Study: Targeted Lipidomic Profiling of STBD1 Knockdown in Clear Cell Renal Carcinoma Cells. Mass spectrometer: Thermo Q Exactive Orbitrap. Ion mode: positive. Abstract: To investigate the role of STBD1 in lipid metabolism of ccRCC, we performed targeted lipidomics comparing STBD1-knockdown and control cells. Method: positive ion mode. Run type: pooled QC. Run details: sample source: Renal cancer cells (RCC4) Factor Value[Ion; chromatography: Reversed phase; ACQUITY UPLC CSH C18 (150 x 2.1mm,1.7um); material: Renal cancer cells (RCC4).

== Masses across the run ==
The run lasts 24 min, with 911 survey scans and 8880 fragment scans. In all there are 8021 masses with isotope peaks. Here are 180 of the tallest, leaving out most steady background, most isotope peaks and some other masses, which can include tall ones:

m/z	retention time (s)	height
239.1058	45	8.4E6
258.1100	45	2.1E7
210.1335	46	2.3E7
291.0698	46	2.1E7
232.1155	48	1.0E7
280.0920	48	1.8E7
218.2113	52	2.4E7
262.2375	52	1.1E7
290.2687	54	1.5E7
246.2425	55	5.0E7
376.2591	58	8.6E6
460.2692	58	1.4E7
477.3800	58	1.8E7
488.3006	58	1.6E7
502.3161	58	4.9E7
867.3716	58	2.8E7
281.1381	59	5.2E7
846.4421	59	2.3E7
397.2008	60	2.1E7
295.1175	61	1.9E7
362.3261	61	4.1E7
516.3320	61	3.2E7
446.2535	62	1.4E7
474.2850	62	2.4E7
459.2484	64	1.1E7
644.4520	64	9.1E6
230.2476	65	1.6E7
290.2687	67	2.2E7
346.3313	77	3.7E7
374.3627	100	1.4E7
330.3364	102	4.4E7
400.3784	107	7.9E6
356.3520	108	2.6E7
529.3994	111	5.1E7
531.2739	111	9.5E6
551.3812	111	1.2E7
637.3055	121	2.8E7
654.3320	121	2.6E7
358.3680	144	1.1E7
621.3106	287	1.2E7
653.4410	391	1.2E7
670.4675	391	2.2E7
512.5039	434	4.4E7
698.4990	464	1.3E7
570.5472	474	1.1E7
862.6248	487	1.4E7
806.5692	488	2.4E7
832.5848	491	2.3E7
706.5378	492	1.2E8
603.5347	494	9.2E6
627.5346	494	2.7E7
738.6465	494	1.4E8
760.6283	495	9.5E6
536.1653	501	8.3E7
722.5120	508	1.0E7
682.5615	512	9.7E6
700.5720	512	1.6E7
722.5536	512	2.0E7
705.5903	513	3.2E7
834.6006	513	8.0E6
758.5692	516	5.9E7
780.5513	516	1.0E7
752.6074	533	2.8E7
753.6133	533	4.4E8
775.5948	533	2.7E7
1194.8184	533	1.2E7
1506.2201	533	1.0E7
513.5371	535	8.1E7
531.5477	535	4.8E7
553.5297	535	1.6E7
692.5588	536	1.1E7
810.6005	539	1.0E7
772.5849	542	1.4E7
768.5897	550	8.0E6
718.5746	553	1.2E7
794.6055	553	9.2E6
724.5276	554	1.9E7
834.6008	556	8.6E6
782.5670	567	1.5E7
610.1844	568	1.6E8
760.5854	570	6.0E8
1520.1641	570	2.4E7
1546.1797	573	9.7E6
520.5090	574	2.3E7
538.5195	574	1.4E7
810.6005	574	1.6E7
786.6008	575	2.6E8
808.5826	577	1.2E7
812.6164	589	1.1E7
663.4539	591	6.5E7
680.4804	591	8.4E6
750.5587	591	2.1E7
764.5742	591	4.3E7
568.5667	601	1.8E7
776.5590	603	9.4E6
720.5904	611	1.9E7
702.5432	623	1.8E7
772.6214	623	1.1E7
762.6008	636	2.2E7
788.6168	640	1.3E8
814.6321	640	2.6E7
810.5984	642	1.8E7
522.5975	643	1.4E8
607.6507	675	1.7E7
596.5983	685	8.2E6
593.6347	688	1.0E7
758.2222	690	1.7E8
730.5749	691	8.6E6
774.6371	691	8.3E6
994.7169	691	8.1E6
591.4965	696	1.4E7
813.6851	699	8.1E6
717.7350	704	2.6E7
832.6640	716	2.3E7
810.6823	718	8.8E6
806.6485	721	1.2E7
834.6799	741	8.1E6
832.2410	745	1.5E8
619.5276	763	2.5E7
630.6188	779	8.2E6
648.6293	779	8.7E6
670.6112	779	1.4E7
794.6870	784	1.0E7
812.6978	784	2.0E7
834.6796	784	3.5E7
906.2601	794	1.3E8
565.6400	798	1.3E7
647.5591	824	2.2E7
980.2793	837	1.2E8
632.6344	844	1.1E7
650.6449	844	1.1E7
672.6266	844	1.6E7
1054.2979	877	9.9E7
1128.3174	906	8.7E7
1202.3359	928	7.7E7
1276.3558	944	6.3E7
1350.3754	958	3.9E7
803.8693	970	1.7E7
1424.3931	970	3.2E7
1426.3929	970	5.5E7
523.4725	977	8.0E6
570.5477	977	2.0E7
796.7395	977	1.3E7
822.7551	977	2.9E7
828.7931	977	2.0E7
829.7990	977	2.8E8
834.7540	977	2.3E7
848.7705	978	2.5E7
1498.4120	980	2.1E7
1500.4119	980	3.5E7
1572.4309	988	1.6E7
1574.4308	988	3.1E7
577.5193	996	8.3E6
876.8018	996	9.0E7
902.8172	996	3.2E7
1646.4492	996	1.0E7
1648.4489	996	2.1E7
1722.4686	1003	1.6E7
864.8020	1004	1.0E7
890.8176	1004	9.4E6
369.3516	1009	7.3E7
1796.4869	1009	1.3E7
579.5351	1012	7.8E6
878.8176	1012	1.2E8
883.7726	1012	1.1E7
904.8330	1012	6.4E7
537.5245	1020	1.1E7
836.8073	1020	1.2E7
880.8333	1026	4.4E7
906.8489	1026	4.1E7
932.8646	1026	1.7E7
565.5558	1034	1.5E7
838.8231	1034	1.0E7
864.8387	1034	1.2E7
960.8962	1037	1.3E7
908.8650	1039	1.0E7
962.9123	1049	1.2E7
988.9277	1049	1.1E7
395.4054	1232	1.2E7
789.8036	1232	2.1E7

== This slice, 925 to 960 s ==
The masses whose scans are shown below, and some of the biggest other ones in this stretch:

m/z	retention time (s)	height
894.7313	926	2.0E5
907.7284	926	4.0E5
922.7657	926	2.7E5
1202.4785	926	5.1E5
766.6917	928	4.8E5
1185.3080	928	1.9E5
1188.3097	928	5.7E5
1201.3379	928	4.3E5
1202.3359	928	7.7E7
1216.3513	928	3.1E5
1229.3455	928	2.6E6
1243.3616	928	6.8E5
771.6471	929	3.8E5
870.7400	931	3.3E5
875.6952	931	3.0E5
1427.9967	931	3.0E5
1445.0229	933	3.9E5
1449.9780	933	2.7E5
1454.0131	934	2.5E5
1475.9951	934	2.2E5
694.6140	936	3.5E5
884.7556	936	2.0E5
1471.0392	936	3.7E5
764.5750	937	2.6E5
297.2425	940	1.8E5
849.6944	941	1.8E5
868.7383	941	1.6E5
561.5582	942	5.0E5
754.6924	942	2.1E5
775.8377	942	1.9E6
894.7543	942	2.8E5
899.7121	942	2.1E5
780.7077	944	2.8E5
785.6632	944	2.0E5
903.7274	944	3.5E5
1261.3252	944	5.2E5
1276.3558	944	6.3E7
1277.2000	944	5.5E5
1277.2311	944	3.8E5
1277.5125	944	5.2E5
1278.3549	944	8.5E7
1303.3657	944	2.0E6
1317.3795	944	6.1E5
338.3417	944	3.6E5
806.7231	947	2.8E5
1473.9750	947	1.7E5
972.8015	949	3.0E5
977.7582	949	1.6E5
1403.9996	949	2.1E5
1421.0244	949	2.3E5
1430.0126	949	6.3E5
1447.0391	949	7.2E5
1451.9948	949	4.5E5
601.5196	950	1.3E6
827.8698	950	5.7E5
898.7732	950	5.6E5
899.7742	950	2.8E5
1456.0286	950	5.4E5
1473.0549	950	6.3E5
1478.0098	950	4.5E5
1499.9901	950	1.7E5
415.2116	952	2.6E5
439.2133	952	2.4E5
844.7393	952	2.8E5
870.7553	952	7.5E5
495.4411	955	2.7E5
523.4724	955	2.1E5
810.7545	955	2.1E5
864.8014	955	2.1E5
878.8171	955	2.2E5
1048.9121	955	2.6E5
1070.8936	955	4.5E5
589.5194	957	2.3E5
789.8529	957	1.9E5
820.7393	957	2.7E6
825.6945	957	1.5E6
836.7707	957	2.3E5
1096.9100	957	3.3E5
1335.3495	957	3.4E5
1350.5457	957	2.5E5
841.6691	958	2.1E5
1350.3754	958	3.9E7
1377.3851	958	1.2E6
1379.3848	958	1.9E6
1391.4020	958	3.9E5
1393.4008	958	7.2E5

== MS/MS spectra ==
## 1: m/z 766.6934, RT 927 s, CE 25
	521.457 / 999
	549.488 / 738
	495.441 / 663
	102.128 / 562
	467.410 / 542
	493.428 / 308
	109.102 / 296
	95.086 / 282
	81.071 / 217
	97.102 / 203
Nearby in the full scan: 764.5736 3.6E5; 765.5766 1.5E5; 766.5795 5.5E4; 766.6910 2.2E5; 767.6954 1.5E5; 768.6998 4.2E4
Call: Ion formula C47H92NO6+; adduct and structure open. Likely class: Glycerolipids.
Peak formulas, by exact mass: 81.071 = C6H9+; 95.086 = C7H11+; 97.102 = C7H13+; 109.102 = C8H13+; 493.428 = C31H57O4+; 521.457 = C33H61O4+

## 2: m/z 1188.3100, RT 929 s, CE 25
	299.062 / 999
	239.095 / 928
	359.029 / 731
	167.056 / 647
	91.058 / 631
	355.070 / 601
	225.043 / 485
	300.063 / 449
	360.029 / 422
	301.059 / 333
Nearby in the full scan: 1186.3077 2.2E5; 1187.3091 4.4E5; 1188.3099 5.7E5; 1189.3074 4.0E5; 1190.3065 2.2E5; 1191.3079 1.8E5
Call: Reads as siloxane background ion.

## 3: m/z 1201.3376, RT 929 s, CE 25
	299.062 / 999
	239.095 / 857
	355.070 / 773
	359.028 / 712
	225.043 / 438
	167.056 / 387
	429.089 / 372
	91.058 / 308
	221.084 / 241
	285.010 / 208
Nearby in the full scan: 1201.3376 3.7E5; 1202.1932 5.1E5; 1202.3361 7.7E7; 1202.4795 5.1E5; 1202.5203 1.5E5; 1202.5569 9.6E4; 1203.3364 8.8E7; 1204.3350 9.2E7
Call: Reads as siloxane background ion.

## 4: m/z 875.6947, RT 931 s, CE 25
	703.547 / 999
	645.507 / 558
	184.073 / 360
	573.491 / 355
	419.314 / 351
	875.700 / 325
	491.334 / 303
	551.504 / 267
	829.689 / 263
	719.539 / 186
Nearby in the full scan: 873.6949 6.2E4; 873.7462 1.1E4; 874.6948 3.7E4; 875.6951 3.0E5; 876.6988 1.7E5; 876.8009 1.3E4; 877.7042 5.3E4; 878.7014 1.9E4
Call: Formula: undetermined. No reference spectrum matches.

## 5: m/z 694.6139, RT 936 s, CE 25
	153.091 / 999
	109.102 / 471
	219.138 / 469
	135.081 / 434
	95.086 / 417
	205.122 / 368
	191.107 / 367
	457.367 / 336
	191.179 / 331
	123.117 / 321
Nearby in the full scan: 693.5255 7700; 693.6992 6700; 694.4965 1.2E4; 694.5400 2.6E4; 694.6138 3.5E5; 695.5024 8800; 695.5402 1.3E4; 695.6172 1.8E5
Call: Ion C46H80NO3+, likely [M+NH4]+ of C46H76O3; structure open. Likely class: Prenol lipids.
Peak formulas, by exact mass: 95.086 = C7H11+; 109.102 = C8H13+; 123.117 = C9H15+; 135.081 = C9H11O+; 153.091 = C9H13O2+; 191.107 = C12H15O2+; 219.138 = C14H19O2+
Chance of each structure for C46H76O3 [M+NH4]+: CCCCCCCCCCCCCCCCCC(=O)Oc1cc2c(c(C)c1C)OC(C)(CCC=C(C)CCC=C(C)CCC=C(C)C)CC2 (in silico): 11%; not listed: 89%

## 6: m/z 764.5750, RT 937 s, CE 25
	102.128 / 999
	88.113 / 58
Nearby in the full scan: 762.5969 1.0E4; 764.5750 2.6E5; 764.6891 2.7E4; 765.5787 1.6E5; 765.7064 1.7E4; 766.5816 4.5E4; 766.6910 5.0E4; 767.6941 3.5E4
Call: By mass alone: 102.128 C6H16N+, 88.113 C5H14N+. Formula: undetermined. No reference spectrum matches.

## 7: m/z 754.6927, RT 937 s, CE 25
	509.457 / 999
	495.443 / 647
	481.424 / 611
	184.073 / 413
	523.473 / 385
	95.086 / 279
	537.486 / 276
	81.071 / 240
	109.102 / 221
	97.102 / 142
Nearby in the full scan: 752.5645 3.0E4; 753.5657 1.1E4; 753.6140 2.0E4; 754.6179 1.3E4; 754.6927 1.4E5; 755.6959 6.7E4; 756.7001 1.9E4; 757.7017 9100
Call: Level 3: TG 43:0 | C46H88O6 | [M+NH4]+.
Peak formulas, by exact mass: 81.071 = C6H9+; 95.086 = C7H11+; 97.102 = C7H13+; 109.102 = C8H13+; 495.443 = C31H59O4+

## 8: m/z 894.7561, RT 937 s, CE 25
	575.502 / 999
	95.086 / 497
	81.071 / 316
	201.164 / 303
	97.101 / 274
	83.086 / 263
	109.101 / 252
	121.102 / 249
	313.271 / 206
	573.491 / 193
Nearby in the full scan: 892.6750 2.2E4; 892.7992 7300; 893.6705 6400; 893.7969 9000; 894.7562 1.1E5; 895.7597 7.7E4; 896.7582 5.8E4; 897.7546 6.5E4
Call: Ion formula C57H100NO6+; adduct and structure open.
Peak formulas, by exact mass: 81.071 = C6H9+; 83.086 = C6H11+; 95.086 = C7H11+; 97.101 = C7H13+; 109.101 = C8H13+; 121.102 = C9H13+; 573.491 = C37H65O4+

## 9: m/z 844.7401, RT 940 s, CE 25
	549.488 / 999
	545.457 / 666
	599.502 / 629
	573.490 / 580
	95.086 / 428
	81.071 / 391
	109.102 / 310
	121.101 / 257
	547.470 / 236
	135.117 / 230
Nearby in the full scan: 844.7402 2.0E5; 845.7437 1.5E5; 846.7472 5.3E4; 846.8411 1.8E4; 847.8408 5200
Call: Ion formula C53H98NO6+; adduct and structure open.
Peak formulas, by exact mass: 81.071 = C6H9+; 95.086 = C7H11+; 109.102 = C8H13+; 121.101 = C9H13+; 135.117 = C10H15+; 545.457 = C35H61O4+; 573.490 = C37H65O4+

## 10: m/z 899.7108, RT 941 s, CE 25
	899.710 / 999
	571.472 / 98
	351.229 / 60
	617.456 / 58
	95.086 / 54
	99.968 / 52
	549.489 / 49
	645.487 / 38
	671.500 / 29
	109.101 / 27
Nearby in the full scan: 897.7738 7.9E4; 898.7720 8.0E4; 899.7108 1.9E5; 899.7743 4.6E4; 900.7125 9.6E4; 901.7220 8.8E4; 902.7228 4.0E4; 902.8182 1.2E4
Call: Best ion formula, uncertain: C57H96NaO6+.
Peak formulas, by exact mass: 95.086 = C7H11+; 109.101 = C8H13+; 571.472 = C35H64NaO4+; 617.456 = C39H62NaO4+; 645.487 = C41H66NaO4+; 899.710 = precursor

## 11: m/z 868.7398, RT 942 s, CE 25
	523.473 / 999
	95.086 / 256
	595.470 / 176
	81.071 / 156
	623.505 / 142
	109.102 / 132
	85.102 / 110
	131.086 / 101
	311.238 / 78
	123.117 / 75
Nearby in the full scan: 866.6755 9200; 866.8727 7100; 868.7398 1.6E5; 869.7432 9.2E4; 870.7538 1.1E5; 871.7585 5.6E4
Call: Best ion formula, uncertain: C55H98NO6+.
Peak formulas, by exact mass: 81.071 = C6H9+; 85.102 = C6H13+; 95.086 = C7H11+; 109.102 = C8H13+; 123.117 = C9H15+; 131.086 = C10H11+; 311.238 = C22H31O+; 523.473 = C33H63O4+; 623.505 = C41H67O4+

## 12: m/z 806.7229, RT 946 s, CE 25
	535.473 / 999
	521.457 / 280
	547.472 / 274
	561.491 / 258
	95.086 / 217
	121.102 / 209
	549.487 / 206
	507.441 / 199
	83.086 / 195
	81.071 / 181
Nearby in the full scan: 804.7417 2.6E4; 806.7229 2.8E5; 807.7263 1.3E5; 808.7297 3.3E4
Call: triacylglycerol; TG 47:2; C50H92O6; [M+NH4]+. Only the total of carbons and double bonds is known.
Peak formulas, by exact mass: 81.071 = C6H9+; 83.086 = C6H11+; 95.086 = C7H11+; 121.102 = C9H13+; 535.473 = C34H63O4+; 561.491 = C36H65O4+

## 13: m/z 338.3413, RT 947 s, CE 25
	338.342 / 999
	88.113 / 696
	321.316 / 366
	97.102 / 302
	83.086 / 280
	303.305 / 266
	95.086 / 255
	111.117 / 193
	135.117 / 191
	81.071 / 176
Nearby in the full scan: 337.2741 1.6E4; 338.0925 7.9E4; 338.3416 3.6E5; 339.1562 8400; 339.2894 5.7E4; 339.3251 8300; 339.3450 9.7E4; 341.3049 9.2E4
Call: Ion C22H44NO+, likely [M+H]+ of C22H43NO; structure open. Likely class: Fatty Acyls.
Peak formulas, by exact mass: 81.071 = C6H9+; 83.086 = C6H11+; 88.113 = C5H14N+; 95.086 = C7H11+; 97.102 = C7H13+; 111.117 = C8H15+; 135.117 = C10H15+; 321.316 = C22H41O+ loss of NH3; 338.342 = precursor

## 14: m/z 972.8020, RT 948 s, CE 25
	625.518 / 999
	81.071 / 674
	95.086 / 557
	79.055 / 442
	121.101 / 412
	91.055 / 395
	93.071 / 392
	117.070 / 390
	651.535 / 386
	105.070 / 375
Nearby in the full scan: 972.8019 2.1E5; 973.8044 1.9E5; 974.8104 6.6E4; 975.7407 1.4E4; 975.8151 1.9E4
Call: [M+NH4]+ of TG 60:10, C63H102O6 (rule-based lipid annotation).
Peak formulas, by exact mass: 79.055 = C6H7+; 81.071 = C6H9+; 91.055 = C7H7+; 93.071 = C7H9+; 95.086 = C7H11+; 105.070 = C8H9+; 117.070 = C9H9+; 121.101 = C9H13+

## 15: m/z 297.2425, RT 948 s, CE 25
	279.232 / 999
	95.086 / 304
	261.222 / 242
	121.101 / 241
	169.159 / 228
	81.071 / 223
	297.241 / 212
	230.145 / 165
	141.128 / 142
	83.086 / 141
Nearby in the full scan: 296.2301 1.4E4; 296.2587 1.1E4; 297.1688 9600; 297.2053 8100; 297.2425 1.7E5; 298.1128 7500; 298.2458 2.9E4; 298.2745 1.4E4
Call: Ion formula C18H33O3+; adduct and structure open.
Peak formulas, by exact mass: 81.071 = C6H9+; 83.086 = C6H11+; 95.086 = C7H11+; 121.101 = C9H13+ loss of C9H20O3; 141.128 = C9H17O+ loss of C9H16O2; 169.159 = C11H21O+ loss of C7H12O2; 261.222 = C18H29O+ loss of 2 H2O; 297.241 = precursor

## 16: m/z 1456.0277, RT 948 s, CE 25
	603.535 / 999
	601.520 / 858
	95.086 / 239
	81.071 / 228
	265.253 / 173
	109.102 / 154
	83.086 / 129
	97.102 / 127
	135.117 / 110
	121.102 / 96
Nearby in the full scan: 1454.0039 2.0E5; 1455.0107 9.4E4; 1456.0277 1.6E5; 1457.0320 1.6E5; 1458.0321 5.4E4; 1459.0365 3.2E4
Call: Ion formula C81H149O17P2+; adduct and structure open. Some main peaks are unassigned, so the spectrum may be mixed.

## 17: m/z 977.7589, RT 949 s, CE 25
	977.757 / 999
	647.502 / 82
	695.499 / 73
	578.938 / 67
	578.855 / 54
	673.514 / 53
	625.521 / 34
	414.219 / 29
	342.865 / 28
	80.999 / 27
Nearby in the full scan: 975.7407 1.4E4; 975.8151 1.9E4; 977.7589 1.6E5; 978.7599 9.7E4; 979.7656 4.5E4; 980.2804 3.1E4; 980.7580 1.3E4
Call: Comes out with scan 14, and the two masses fit one molecule, C63H102O6, as [M+NH4]+ there and [M+Na]+ here. That would make the ion C63H102NaO6+.

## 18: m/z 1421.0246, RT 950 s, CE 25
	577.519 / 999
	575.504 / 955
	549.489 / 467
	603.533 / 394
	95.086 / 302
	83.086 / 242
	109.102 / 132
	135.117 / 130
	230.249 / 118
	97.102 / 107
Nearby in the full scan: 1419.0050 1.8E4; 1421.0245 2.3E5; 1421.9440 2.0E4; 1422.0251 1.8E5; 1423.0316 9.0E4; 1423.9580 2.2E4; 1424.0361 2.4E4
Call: Ion formula C77H148NO17P2+; adduct and structure open. Some main peaks are unassigned, so the spectrum may be mixed.

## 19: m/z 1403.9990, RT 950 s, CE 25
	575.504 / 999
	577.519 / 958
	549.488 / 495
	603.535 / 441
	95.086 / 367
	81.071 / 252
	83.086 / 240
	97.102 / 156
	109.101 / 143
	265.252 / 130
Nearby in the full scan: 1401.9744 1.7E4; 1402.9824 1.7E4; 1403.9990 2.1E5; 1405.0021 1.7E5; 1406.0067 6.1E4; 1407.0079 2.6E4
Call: Ion formula C77H145O17P2+; adduct and structure open. Some main peaks are unassigned, so the spectrum may be mixed.

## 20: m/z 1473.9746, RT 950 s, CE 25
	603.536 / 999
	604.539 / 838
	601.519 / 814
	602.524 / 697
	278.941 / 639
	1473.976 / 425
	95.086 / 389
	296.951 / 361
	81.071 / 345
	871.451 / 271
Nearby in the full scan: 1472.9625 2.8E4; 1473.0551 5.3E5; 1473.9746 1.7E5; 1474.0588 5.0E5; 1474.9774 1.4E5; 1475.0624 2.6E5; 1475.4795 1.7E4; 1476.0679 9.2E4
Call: By mass alone: 95.086 C7H11+, 81.071 C6H9+. Formula: undetermined. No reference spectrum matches. The spectrum may be mixed.

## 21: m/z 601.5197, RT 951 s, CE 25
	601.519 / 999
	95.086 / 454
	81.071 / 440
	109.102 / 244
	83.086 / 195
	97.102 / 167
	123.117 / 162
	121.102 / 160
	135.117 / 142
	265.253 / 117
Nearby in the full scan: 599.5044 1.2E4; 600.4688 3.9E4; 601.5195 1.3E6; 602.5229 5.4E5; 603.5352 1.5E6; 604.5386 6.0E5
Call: Ion formula C39H69O4+; adduct and structure open. Likely class: Glycerolipids.
Peak formulas, by exact mass: 81.071 = C6H9+; 83.086 = C6H11+; 95.086 = C7H11+; 97.102 = C7H13+; 109.102 = C8H13+; 121.102 = C9H13+; 123.117 = C9H15+; 135.117 = C10H15+; 601.519 = precursor

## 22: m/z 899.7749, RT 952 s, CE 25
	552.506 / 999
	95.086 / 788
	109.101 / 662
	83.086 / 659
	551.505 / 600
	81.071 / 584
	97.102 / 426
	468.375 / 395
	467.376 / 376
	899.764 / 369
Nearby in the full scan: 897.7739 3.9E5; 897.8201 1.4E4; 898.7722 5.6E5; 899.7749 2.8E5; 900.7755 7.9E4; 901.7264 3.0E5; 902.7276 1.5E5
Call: Ion C53H104NO9+, likely [M+NH4]+ of C53H100O9; structure open. The selected precursor is its M+1 isotope peak.

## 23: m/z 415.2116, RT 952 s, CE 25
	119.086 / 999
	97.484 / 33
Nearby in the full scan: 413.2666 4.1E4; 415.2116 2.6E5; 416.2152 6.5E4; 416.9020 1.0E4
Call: Ion formula C24H31O6+; adduct and structure open.
Peak formulas, by exact mass: 119.086 = C9H11+

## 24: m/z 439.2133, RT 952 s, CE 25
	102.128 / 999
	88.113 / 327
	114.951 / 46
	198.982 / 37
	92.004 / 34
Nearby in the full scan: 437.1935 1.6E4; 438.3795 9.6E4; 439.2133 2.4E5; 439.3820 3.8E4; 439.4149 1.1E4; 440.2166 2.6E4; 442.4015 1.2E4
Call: By mass alone: 102.128 C6H16N+, 88.113 C5H14N+. Formula: undetermined. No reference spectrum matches.

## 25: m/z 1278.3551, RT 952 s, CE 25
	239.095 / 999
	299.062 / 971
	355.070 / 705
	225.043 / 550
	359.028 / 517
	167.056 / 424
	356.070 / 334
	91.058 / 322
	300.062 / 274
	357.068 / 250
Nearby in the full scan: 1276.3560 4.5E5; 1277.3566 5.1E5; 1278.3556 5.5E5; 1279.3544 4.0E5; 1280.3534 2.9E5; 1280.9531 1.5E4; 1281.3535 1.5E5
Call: Reads as siloxane background ion.

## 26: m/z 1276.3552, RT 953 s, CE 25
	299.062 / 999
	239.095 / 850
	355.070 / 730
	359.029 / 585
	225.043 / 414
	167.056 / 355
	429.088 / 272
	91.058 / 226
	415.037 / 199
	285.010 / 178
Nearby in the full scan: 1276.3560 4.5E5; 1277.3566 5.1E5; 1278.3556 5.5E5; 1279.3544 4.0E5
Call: Reads as siloxane background ion.

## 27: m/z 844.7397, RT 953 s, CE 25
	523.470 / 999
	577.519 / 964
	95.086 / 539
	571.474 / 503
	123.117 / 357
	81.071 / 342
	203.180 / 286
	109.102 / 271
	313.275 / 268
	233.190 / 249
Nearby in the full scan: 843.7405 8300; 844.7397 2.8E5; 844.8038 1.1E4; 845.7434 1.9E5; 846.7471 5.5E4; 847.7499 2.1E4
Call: Ion formula C53H98NO6+; adduct and structure open. Likely class: Glycerolipids.
Peak formulas, by exact mass: 81.071 = C6H9+; 95.086 = C7H11+; 109.102 = C8H13+; 123.117 = C9H15+; 203.180 = C15H23+; 313.275 = C19H37O3+; 571.474 = C37H63O4+

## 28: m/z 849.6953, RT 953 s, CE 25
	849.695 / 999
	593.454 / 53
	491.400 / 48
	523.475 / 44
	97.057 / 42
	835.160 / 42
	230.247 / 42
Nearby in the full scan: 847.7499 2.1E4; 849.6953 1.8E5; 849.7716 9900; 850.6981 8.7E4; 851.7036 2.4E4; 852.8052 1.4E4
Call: Best ion formula, uncertain: C53H94NaO6+. This scan alone may not settle the call.

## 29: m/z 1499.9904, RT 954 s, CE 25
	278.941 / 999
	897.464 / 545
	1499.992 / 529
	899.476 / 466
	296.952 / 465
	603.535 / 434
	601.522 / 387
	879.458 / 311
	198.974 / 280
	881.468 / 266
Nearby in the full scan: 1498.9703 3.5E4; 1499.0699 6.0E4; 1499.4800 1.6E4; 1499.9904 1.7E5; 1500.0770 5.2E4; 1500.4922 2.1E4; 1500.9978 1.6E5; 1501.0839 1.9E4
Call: Appears at about the same time as scan 16, and the two masses fit one molecule, C81H148O17P2, as [M+H]+ there and [M+2Na-H]+ here. Without that clue: Formula: undetermined. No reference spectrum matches.

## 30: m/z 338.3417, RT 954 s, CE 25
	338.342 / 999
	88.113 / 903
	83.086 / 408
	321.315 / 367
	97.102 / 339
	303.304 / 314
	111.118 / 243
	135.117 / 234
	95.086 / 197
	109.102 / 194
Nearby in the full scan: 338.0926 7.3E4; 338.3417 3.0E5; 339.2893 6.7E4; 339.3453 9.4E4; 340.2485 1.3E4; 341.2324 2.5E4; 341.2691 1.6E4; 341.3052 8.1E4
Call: Ion C22H44NO+, likely [M+H]+ of C22H43NO; structure open. Likely class: Fatty Acyls.
Peak formulas, by exact mass: 83.086 = C6H11+; 88.113 = C5H14N+; 95.086 = C7H11+; 97.102 = C7H13+; 109.102 = C8H13+; 111.118 = C8H15+; 135.117 = C10H15+; 338.342 = precursor

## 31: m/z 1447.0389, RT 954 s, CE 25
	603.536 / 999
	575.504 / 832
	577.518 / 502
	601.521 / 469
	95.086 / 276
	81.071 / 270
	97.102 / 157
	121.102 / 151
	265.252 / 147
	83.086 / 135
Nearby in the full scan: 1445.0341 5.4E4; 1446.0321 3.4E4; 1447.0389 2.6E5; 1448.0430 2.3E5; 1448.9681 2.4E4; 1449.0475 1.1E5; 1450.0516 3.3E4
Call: Ion C79H150NO17P2+, likely [M+NH4]+ of C79H146O17P2; structure open. Some main peaks are unassigned, so the spectrum may be mixed.

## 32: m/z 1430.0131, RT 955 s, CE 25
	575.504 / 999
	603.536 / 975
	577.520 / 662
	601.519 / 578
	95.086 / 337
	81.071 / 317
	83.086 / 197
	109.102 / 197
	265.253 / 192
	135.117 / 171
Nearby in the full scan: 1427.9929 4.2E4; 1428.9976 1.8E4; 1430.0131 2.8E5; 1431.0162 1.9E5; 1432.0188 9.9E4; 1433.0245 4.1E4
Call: Appears at about the same time as scan 31, and together they fit one molecule, C79H146O17P2, as [M+NH4]+ there and [M+H]+ here. So this ion is probably C79H147O17P2+.

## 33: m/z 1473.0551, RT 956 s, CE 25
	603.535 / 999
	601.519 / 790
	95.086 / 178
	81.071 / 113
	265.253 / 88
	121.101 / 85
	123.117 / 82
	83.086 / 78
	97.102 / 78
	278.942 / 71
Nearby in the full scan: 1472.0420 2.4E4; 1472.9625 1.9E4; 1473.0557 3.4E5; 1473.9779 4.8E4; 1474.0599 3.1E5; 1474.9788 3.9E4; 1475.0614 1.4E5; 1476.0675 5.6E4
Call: Appears at about the same time as scan 16, and together they fit one molecule, C81H148O17P2, as [M+H]+ there and [M+NH4]+ here. The ion is then C81H152NO17P2+.

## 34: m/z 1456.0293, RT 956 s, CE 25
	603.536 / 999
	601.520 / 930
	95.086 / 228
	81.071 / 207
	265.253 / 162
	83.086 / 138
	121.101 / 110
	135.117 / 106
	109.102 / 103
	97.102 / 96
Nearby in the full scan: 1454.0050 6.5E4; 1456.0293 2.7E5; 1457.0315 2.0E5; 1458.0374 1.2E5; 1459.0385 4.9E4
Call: Ion formula C81H149O17P2+; adduct and structure open. Some main peaks are unassigned, so the spectrum may be mixed.

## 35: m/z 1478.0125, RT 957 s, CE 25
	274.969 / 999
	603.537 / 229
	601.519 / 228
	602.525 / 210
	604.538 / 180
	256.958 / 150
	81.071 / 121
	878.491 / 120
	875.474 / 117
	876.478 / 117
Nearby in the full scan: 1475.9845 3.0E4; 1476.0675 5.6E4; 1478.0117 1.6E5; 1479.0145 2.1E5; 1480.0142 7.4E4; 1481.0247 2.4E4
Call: Appears at about the same time as scan 16, and the two masses fit one molecule, C81H148O17P2, as [M+H]+ there and [M+Na]+ here. So this ion is probably C81H148NaO17P2+.

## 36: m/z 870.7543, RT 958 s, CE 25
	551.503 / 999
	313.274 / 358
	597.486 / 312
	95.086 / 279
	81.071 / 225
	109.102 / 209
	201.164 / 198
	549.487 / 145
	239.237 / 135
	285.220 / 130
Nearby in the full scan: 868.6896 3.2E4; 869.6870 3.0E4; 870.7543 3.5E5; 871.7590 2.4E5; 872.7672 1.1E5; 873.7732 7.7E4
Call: Ion formula C55H100NO6+; adduct and structure open.
Peak formulas, by exact mass: 81.071 = C6H9+; 95.086 = C7H11+; 109.102 = C8H13+; 201.164 = C15H21+; 239.237 = C16H31O+

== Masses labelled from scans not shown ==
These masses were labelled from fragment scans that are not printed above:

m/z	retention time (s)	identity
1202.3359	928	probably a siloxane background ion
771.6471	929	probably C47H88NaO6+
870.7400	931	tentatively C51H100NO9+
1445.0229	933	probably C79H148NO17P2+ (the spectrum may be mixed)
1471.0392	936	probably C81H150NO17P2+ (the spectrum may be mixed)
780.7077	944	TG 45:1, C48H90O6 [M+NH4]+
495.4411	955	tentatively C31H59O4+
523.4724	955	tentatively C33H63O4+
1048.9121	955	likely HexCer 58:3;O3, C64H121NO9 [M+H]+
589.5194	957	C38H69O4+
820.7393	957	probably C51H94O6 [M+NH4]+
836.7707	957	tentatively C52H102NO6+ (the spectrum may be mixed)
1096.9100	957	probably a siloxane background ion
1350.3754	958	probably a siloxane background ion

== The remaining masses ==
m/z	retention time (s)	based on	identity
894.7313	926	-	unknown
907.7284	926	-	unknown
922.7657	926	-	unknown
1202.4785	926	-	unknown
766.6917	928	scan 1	C47H92NO6+
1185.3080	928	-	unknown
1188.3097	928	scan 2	probably a siloxane background ion
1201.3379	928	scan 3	probably a siloxane background ion
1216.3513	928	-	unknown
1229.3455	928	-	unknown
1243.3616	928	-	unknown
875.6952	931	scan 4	unknown
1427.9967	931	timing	probably [M+H]+ of the molecule that gives 1445.0229 (C79H144O17P2)
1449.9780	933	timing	probably [M+Na]+ of the molecule that gives 1445.0229 (C79H144O17P2)
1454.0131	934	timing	probably [M+H]+ of the molecule that gives 1471.0392 (C81H146O17P2)
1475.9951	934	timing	probably [M+Na]+ of the molecule that gives 1471.0392 (C81H146O17P2)
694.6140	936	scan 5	probably C46H76O3 [M+NH4]+
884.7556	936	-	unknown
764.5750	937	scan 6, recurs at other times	unknown (perhaps background, or a peak's tail)
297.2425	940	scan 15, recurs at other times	C18H33O3+ (perhaps background, or a peak's tail)
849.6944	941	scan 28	tentatively C53H94NaO6+
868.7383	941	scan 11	tentatively C55H98NO6+
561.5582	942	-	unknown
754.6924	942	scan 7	TG 43:0, C46H88O6 [M+NH4]+
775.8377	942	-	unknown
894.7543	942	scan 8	C57H100NO6+
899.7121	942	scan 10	tentatively C57H96NaO6+
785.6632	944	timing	probably [M+Na]+ of the molecule that gives 780.7077 (TG 45:1)
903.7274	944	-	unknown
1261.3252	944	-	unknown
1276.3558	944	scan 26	probably a siloxane background ion
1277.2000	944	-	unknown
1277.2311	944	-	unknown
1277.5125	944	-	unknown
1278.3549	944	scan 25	probably a siloxane background ion
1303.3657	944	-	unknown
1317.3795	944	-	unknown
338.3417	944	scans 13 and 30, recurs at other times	probably C22H43NO [M+H]+ (perhaps background, or a peak's tail)
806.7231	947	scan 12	TG 47:2, C50H92O6 [M+NH4]+
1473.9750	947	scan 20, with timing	probably [M+2Na-H]+ of the molecule that gives 1447.0391 (C79H146O17P2)
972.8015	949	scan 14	TG 60:10, C63H102O6 [M+NH4]+
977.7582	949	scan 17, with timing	probably [M+Na]+ of the molecule that gives 972.8015 (TG 60:10)
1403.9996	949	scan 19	probably C77H145O17P2+ (the spectrum may be mixed)
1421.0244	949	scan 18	probably C77H148NO17P2+ (the spectrum may be mixed)
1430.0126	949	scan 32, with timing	probably [M+H]+ of the molecule that gives 1447.0391 (C79H146O17P2)
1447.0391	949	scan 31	probably C79H146O17P2 [M+NH4]+ (the spectrum may be mixed)
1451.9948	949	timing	probably [M+Na]+ of the molecule that gives 1447.0391 (C79H146O17P2)
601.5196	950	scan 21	C39H69O4+
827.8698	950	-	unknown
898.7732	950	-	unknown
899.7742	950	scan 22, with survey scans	probably an isotope peak of 898.7732
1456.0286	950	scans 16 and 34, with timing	probably [M+H]+ of the molecule that gives 1473.0549 (C81H148O17P2)
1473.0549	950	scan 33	probably C81H152NO17P2+ (the spectrum may be mixed), which with 1456.0286, 1478.0098 and 1499.9901 fits [M+NH4]+ of C81H148O17P2
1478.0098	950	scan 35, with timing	probably [M+Na]+ of the molecule that gives 1473.0549 (C81H148O17P2)
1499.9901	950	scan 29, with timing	probably [M+2Na-H]+ of the molecule that gives 1473.0549 (C81H148O17P2)
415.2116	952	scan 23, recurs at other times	C24H31O6+ (perhaps background, or a peak's tail)
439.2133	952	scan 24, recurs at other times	unknown (perhaps background, or a peak's tail)
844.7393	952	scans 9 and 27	C53H98NO6+
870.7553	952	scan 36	C55H100NO6+
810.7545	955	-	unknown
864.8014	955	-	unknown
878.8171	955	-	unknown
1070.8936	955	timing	probably [M+Na]+ of the molecule that gives 1048.9121 (likely HexCer 58:3;O3)
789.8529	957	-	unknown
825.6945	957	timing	probably [M+Na]+ of the molecule that gives 820.7393 (C51H94O6)
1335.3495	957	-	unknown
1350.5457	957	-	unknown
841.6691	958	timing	probably [M+K]+ of the molecule that gives 820.7393 (C51H94O6)
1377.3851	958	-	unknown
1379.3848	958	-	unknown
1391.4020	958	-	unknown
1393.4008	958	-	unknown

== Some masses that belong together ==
- At 933 s, 3 masses probably come from one molecule, C79H144O17P2: 1445.0229 [M+NH4]+, 1427.9967 [M+H]+ and 1449.9780 [M+Na]+.
- At 936 s, 3 masses probably come from one molecule, C81H146O17P2: 1471.0392 [M+NH4]+, 1454.0131 [M+H]+ and 1475.9951 [M+Na]+.
- At 944 s, 2 masses probably come from one molecule, TG 45:1 (C48H90O6): 780.7077 [M+NH4]+ and 785.6632 [M+Na]+.
- At 949 s, 2 masses probably come from one molecule, TG 60:10 (C63H102O6): 972.8015 [M+NH4]+ and 977.7582 [M+Na]+.
- At 949 s, 4 masses probably come from one molecule, C79H146O17P2: 1447.0391 [M+NH4]+, 1430.0126 [M+H]+, 1451.9948 [M+Na]+ and 1473.9750 [M+2Na-H]+.
- At 950 s, 4 masses probably come from one molecule, C81H148O17P2: 1473.0549 [M+NH4]+, 1456.0286 [M+H]+, 1478.0098 [M+Na]+ and 1499.9901 [M+2Na-H]+.
- At 955 s, 2 masses probably come from one molecule, likely HexCer 58:3;O3 (C64H121NO9): 1048.9121 [M+H]+ and 1070.8936 [M+Na]+.
- At 957 s, 3 masses probably come from one molecule, C51H94O6: 820.7393 [M+NH4]+, 825.6945 [M+Na]+ and 841.6691 [M+K]+.